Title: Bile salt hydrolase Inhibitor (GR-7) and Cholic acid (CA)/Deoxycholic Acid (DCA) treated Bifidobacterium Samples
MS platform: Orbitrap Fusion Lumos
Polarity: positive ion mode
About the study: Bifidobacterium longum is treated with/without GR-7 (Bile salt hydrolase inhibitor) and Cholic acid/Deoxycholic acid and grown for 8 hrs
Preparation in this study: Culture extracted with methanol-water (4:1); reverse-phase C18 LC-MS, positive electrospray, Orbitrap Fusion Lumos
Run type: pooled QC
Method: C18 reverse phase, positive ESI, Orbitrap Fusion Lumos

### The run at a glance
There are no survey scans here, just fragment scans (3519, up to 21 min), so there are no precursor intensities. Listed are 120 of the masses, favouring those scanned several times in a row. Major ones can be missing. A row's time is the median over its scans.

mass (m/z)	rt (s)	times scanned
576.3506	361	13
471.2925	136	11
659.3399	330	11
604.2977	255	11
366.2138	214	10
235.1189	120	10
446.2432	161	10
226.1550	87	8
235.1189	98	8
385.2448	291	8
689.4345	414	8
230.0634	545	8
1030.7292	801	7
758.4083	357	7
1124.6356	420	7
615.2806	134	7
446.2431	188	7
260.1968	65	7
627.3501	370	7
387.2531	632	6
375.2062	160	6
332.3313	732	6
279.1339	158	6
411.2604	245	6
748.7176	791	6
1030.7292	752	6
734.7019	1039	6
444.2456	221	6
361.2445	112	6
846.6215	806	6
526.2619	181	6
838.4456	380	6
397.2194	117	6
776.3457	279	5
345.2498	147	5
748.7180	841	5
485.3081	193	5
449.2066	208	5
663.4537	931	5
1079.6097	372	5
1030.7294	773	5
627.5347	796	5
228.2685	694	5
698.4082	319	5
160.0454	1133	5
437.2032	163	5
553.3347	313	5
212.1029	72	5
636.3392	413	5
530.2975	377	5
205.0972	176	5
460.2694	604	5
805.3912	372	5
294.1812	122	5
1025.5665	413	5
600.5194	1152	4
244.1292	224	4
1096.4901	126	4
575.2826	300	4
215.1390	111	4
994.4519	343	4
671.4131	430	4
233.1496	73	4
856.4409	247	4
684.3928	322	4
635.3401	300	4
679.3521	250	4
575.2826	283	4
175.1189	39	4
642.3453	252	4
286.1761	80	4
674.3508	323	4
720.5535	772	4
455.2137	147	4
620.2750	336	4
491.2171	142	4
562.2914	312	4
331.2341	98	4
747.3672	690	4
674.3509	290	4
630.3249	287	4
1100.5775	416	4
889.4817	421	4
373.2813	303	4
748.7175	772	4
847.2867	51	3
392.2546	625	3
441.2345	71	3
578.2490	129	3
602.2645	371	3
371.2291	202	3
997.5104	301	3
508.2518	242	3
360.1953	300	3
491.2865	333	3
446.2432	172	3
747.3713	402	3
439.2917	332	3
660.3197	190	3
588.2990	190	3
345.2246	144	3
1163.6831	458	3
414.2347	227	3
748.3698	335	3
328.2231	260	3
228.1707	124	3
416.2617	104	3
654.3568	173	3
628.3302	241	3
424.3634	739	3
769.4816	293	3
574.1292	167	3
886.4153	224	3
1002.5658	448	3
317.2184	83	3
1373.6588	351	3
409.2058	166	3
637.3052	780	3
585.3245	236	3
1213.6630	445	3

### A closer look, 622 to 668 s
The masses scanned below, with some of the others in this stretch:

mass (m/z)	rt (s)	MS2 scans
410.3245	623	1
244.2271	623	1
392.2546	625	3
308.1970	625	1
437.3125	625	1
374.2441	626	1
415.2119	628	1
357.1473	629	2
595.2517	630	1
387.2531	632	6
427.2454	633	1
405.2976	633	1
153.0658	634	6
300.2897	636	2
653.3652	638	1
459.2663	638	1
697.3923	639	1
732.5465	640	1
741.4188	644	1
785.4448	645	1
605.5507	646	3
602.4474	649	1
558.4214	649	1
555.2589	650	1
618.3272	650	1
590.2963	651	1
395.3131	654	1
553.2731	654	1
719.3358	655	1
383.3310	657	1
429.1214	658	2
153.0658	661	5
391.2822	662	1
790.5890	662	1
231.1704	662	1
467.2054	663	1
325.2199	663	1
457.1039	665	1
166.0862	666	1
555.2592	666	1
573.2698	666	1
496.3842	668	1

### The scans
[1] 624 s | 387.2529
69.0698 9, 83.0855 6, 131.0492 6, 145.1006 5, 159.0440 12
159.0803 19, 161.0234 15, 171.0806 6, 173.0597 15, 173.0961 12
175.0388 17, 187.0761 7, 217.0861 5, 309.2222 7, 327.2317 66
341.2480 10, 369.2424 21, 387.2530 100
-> The ion is C24H35O4+.
Peaks: 69.0698 C5H9+; 83.0855 C6H11+; 131.0492 C9H7O+; 145.1006 C11H13+; 159.0440 C10H7O2+; 159.0803 C11H11O+; 161.0234 C9H5O3+; 171.0806 C12H11O+; 173.0597 C11H9O2+; 173.0961 C12H13O+; 175.0388 C10H7O3+; 187.0761 C12H11O2+; 217.0861 C13H13O3+; 327.2317 C22H31O2+; 341.2480 C23H33O2+; 369.2424 C24H33O3+; 387.2530 C24H35O4+ (precursor)

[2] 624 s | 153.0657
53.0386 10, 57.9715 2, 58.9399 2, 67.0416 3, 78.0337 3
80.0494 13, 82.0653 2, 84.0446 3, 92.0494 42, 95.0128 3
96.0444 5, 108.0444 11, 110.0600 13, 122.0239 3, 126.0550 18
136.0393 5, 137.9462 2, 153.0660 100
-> [M+H]+ of C7H8N2O2; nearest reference c1c(C(=N)O)c(=O)ccn1C, or a close isomer. The spectrum does not separate it from N1-Methyl-2-pyridone-5-carboxamide (Cn1cc(C(=N)O)ccc1=O). Compound class: Organoheterocyclic compounds / Pyridines and derivatives.
Peaks: 53.0386 C4H5+; 78.0337 C5H4N+; 80.0494 C5H6N+; 84.0446 C4H6NO+; 92.0494 C6H6N+; 95.0128 C5H3O2+; 108.0444 C6H6NO+; 136.0393 C7H6NO2+; 153.0660 C7H9N2O2+ (precursor)

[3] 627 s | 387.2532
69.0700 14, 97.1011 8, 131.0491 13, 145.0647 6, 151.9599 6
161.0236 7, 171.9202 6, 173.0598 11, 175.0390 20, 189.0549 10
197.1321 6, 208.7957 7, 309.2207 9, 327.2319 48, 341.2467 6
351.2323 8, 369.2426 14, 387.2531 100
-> The ion is best explained as C24H35O4+.
Peaks: 69.0700 C5H9+; 97.1011 C7H13+; 131.0491 C9H7O+; 145.0647 C10H9O+; 161.0236 C9H5O3+; 173.0598 C11H9O2+; 175.0390 C10H7O3+; 189.0549 C11H9O3+; 197.1321 C15H17+; 309.2207 C22H29O+; 327.2319 C22H31O2+; 341.2467 C23H33O2+; 351.2323 C24H31O2+; 369.2426 C24H33O3+; 387.2531 C24H35O4+ (precursor)

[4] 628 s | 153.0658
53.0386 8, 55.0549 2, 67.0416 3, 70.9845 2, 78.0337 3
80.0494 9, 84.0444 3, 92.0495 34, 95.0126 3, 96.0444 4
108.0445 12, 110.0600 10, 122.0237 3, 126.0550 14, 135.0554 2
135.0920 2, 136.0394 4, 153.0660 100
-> [M+H]+ of C7H8N2O2: N1-Methyl-2-pyridone-5-carboxamide, Cn1cc(C(N)=O)ccc1=O, or an isomer much like it. Class: Pyridines and derivatives.
Chance of each structure for C7H8N2O2 [M+H]+: N1-Methyl-2-pyridone-5-carboxamide, Cn1cc(C(N)=O)ccc1=O, p=48%; other, p=52%
Peaks: 53.0386 C4H5+; 55.0549 C4H7+; 78.0337 C5H4N+; 80.0494 C5H6N+; 84.0444 C4H6NO+; 92.0495 C6H6N+; 95.0126 C5H3O2+; 96.0444 C5H6NO+; 108.0445 C6H6NO+; 110.0600 C6H8NO+; 122.0237 C6H4NO2+; 126.0550 C6H8NO2+; 135.0554 C7H7N2O+; 136.0394 C7H6NO2+; 153.0660 C7H9N2O2+ (precursor)

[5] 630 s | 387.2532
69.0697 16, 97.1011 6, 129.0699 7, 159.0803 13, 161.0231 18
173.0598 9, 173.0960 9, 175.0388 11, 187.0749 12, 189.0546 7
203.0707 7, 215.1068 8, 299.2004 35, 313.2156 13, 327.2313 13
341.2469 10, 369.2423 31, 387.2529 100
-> The ion is C24H35O4+.
Peaks: 69.0697 C5H9+; 97.1011 C7H13+; 129.0699 C10H9+; 159.0803 C11H11O+; 161.0231 C9H5O3+; 173.0598 C11H9O2+; 173.0960 C12H13O+; 175.0388 C10H7O3+; 187.0749 C12H11O2+; 189.0546 C11H9O3+; 203.0707 C12H11O3+; 215.1068 C14H15O2+; 299.2004 C20H27O2+; 313.2156 C21H29O2+; 327.2313 C22H31O2+; 341.2469 C23H33O2+; 369.2423 C24H33O3+; 387.2529 C24H35O4+ (precursor)

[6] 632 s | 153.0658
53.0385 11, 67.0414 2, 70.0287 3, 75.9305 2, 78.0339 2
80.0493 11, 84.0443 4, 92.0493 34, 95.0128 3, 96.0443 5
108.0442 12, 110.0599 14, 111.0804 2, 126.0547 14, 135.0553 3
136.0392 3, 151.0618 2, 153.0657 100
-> Level 3: C7H8N2O2 | [M+H]+ | Cn1ccc(=O)c(C(=N)O)c1 or isomer The isomer N1-Methyl-2-pyridone-5-carboxamide (Cn1cc(C(=N)O)ccc1=O) fits about as well. (Organoheterocyclic compounds > Pyridines and derivatives).
Peaks: 53.0385 C4H5+; 78.0339 C5H4N+; 80.0493 C5H6N+; 84.0443 C4H6NO+; 92.0493 C6H6N+; 95.0128 C5H3O2+; 108.0442 C6H6NO+; 136.0392 C7H6NO2+

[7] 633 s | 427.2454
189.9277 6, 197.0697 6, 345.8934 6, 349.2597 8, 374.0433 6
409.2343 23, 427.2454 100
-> The ion is C24H36NaO5+. Another ion of the same compound would help confirm this.

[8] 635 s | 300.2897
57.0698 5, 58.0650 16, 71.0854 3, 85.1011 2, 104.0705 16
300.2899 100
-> The ion is C18H38NO2+.
Chance of each structure: laurcetium, CCCCCCCCCCCC[N+](C)(C)CC(=O)OCC as [M]+, p=6%; carboxymethyl-dimethyl-tetradecylazanium, CCCCCCCCCCCCCC[N+](C)(C)CC(=O)O as [M+H]+, p=4%; other, p=90%
Peaks: 57.0698 C4H9+; 58.0650 C3H8N+; 71.0854 C5H11+; 85.1011 C6H13+; 104.0705 C4H10NO2+; 300.2899 C18H38NO2+ (precursor)

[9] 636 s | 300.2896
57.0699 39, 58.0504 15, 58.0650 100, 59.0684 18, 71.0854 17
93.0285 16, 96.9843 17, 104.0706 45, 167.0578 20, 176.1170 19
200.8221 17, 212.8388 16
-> C18H38NO2+; most likely C18H37NO2 as [M+H]+. No structure assigned. A better scan would help confirm this.
Chance of each structure for C18H38NO2 [M]+: laurcetium, CCCCCCCCCCCC[N+](C)(C)CC(=O)OCC, p=16%; other, p=84%
Peaks: 57.0699 C4H9+; 58.0650 C3H8N+; 71.0854 C5H11+; 104.0706 C4H10NO2+

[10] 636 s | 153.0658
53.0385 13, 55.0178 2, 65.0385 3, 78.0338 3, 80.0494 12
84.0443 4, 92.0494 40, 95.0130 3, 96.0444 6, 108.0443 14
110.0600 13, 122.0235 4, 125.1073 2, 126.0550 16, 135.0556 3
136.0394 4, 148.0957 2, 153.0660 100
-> [M+H]+ of C7H8N2O2: N1-Methyl-2-pyridone-5-carboxamide, Cn1cc(C(N)=O)ccc1=O, or an isomer much like it. Class: Pyridines and derivatives.
Chance of each structure for C7H8N2O2 [M+H]+: N1-Methyl-2-pyridone-5-carboxamide, Cn1cc(C(N)=O)ccc1=O, p=48%; other, p=52%
Peaks: 53.0385 C4H5+; 55.0178 C3H3O+; 65.0385 C5H5+; 78.0338 C5H4N+; 80.0494 C5H6N+; 84.0443 C4H6NO+; 92.0494 C6H6N+; 95.0130 C5H3O2+; 96.0444 C5H6NO+; 108.0443 C6H6NO+; 110.0600 C6H8NO+; 122.0235 C6H4NO2+; 126.0550 C6H8NO2+; 135.0556 C7H7N2O+; 136.0394 C7H6NO2+; 153.0660 C7H9N2O2+ (precursor)

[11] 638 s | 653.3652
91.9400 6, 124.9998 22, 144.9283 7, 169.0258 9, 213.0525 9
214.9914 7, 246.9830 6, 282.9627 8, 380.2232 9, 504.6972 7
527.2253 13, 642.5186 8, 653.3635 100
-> Best ion formula, uncertain: C31H58O12P+. A better scan would help confirm this.

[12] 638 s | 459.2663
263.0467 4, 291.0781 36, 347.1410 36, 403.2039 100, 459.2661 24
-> Best ion formula, uncertain: C27H40O4P+.
Peaks: 263.0467 C13H12O4P+; 291.0781 C15H16O4P+; 347.1410 C19H24O4P+; 403.2039 C23H32O4P+; 459.2661 C27H40O4P+ (precursor)

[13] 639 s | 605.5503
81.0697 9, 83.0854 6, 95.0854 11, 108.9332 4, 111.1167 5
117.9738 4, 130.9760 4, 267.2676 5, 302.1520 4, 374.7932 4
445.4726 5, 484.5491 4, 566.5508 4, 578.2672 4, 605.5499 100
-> Best ion formula, uncertain: C39H73O4+.

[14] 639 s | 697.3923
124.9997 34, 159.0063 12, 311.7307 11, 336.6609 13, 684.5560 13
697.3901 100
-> Best ion formula, uncertain: C33H62O13P+. A better scan would help confirm this.

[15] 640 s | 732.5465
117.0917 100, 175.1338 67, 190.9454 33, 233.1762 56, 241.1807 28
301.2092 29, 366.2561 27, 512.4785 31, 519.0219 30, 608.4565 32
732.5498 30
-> Best ion formula, uncertain: C36H78NO13+. A better scan would help confirm this.

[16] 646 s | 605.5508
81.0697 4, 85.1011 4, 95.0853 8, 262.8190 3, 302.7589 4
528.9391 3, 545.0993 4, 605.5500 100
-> Best ion formula, uncertain: C39H73O4+.
Peaks: 81.0697 C6H9+; 85.1011 C6H13+; 95.0853 C7H11+; 605.5500 C39H73O4+ (precursor)

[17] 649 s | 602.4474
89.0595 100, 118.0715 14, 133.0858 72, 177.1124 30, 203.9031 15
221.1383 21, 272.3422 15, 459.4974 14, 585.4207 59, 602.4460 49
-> [M+NH4]+ of C29H60O11; best candidate, uncertain: CCCCCCCCCOCCOCCOCCOCCOCCOCCOCCOCCOCCOCCO. Class: Organooxygen compounds. A better scan would help confirm this.
Chance of each structure for C29H60O11 [M+NH4]+: CCCCCCCCCOCCOCCOCCOCCOCCOCCOCCOCCOCCOCCO, p=59%; other, p=41%
Peaks: 89.0595 C4H9O2+; 133.0858 C6H13O3+; 177.1124 C8H17O4+; 221.1383 C10H21O5+; 585.4207 C29H61O11+; 602.4460 C29H64NO11+ (precursor)

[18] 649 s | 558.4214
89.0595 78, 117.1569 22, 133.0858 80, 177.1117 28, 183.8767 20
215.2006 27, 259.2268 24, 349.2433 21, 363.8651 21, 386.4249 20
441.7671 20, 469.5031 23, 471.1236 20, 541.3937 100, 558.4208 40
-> Best ion formula, uncertain: C27H60NO10+.
Peaks: 89.0595 C4H9O2+; 133.0858 C6H13O3+; 177.1117 C8H17O4+; 215.2006 C13H27O2+; 259.2268 C15H31O3+; 541.3937 C27H57O10+; 558.4208 C27H60NO10+ (precursor)

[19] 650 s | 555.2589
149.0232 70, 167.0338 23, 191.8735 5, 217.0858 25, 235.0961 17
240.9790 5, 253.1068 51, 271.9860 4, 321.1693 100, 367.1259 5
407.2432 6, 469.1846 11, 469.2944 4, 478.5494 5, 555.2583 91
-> Formula candidates: C31H39O9+, score 0.84. Assuming C31H39O9+: fragments: 469.1846 C26H29O8+, 407.2432 C23H35O6+, 321.1693 C18H25O5+, 253.1068 C13H17O5+, 235.0961 C13H15O4+, 217.0858 C13H13O3+, 167.0338 C8H7O4+, 149.0232 C8H5O3+.

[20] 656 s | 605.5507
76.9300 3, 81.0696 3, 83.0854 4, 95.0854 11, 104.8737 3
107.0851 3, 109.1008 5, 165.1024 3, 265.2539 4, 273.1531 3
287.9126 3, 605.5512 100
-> Best ion formula, uncertain: C39H73O4+. Class: Glycerolipids.
Peaks: 81.0696 C6H9+; 83.0854 C6H11+; 95.0854 C7H11+; 107.0851 C8H11+; 109.1008 C8H13+; 605.5512 C39H73O4+ (precursor)

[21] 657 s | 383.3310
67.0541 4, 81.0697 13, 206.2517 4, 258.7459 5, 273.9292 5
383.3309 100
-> Best ion formula, uncertain: C27H43O+.
Chance of each structure for C27H42O [M+H]+: CC(C)CCCC(C)C1CCC2C3C(C=O)=C4C=CCCC4(C)C3CCC12C, p=28%; other, p=72%
Peaks: 67.0541 C5H7+; 81.0697 C6H9+; 383.3309 C27H43O+ (precursor)

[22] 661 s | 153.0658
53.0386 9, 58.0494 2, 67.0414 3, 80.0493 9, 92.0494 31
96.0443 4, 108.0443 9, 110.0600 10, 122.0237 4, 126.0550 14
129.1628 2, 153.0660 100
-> [M+H]+ of C7H8N2O2, probably N1-Methyl-4-pyridone-3-carboxamide, Cn1ccc(=O)c(C(N)=O)c1. Class: Pyridines and derivatives.
Chance of each structure for C7H8N2O2 [M+H]+: N1-Methyl-4-pyridone-3-carboxamide, Cn1ccc(=O)c(C(N)=O)c1, p=76%; N1-Methyl-2-pyridone-5-carboxamide, Cn1cc(C(N)=O)ccc1=O, p=19%; other, p=5%
Peaks: 53.0386 C4H5+; 80.0493 C5H6N+; 92.0494 C6H6N+; 96.0443 C5H6NO+; 108.0443 C6H6NO+; 110.0600 C6H8NO+; 122.0237 C6H4NO2+; 126.0550 C6H8NO2+; 153.0660 C7H9N2O2+ (precursor)

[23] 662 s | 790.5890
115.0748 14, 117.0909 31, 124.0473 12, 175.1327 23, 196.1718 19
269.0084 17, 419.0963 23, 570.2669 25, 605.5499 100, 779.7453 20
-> Best ion formula, uncertain: C39H84NO14+. The call may need more than this one scan.

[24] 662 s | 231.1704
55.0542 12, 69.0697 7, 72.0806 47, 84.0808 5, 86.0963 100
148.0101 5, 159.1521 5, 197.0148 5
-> Tentatively H-Ile-Val-OH, CCC(C)C(N)C(=O)NC(C(=O)O)C(C)C or a related isomer (C11H22N2O3, [M+H]+). Class: Carboxylic acids and derivatives.
Chance of each structure for C11H22N2O3 [M+H]+: H-Ile-Val-OH, CCC(C)C(N)C(=O)NC(C(=O)O)C(C)C, p=28%; Leucylvaline, CC(C)CC(N)C(=O)NC(C(=O)O)C(C)C, p=6%; other, p=66%
Peaks: 55.0542 C4H7+; 69.0697 C5H9+; 72.0806 C4H10N+; 84.0808 C5H10N+; 86.0963 C5H12N+

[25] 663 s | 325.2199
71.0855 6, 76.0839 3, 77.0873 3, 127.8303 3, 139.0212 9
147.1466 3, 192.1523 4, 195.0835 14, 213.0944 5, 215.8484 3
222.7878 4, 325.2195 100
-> Small ions: 71.0855 C5H11+. Formula candidates: C19H33O2S+, score 0.22.

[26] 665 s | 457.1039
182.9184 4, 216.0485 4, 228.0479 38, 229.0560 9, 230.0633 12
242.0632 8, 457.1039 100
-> Best ion formula, uncertain: C26H21N2O2S2+.
Peaks: 216.0485 C12H10NOS+; 228.0479 C13H10NOS+; 229.0560 C13H11NOS+•; 230.0633 C13H12NOS+; 242.0632 C14H12NOS+; 457.1039 C26H21N2O2S2+ (precursor)

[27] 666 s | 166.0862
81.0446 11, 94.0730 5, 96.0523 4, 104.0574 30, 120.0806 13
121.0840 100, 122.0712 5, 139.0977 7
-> The ion is C9H12NO2+. Some main peaks are unassigned, so the spectrum may be mixed.

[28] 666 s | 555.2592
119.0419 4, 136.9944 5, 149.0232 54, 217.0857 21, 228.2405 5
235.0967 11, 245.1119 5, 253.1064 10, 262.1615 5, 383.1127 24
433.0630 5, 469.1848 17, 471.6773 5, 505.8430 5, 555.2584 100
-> Best ion formula, uncertain: C31H39O9+. Another ion of the same compound would help confirm this.
Peaks: 149.0232 C8H5O3+; 217.0857 C13H13O3+; 235.0967 C13H15O4+; 253.1064 C13H17O5+; 383.1127 C21H19O7+; 469.1848 C26H29O8+; 555.2584 C31H39O9+ (precursor)

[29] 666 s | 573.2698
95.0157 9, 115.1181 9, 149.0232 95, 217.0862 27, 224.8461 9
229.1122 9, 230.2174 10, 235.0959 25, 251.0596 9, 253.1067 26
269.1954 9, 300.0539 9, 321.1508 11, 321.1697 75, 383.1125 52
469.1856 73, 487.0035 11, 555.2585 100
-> Best ion formula, uncertain: C31H41O10+.
Peaks: 149.0232 C8H5O3+; 217.0862 C13H13O3+; 235.0959 C13H15O4+; 253.1067 C13H17O5+; 321.1697 C18H25O5+; 383.1125 C21H19O7+; 469.1856 C26H29O8+; 555.2585 C31H39O9+

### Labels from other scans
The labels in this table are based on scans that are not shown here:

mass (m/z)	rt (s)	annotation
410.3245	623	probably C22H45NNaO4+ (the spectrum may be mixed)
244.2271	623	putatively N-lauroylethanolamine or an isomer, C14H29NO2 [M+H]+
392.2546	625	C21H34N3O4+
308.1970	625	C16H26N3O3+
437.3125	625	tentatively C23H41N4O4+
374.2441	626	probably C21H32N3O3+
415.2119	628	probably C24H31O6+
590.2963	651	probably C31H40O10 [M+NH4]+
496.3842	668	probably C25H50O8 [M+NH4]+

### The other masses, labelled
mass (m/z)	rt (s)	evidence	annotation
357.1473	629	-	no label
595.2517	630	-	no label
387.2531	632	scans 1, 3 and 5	C24H35O4+
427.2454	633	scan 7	probably C24H36NaO5+
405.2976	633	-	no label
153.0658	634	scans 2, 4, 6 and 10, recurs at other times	N1-Methyl-2-pyridone-5-carboxamide or an isomer, C7H8N2O2 [M+H]+ (perhaps background, or a peak's tail)
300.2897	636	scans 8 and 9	probably C18H37NO2 [M+H]+
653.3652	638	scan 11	tentatively C31H58O12P+
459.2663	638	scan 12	tentatively C27H40O4P+
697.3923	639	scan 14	tentatively C33H62O13P+
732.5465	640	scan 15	tentatively C36H78NO13+
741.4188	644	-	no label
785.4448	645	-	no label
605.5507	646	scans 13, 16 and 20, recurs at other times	tentatively C39H73O4+ (perhaps background, or a peak's tail)
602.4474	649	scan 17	tentatively CCCCCCCCCOCCOCCOCCOCCOCCOCCOCCOCCOCCOCCO, C29H60O11 [M+NH4]+, usually a lab contaminant
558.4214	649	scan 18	tentatively C27H60NO10+
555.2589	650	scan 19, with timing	probably [M+H-H2O]+ of the molecule that gives 590.2963 (C31H40O10)
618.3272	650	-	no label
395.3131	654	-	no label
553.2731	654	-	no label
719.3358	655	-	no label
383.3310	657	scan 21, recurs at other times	tentatively C27H43O+ (perhaps background, or a peak's tail)
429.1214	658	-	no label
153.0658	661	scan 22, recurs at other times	likely N1-Methyl-4-pyridone-3-carboxamide, C7H8N2O2 [M+H]+ (perhaps background, or a peak's tail)
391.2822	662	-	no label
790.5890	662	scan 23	tentatively C39H84NO14+
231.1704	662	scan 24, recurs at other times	tentatively H-Ile-Val-OH or an isomer, C11H22N2O3 [M+H]+ (perhaps background, or a peak's tail)
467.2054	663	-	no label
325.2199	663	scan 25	no label
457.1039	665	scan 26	tentatively C26H21N2O2S2+
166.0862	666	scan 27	probably C9H12NO2+ (the spectrum may be mixed)
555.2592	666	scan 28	tentatively C31H39O9+
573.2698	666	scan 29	tentatively C31H41O10+

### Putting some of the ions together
- At 651 s, 2 masses probably come from one molecule, C31H40O10: 590.2963 [M+NH4]+ and 555.2589 [M+H-H2O]+.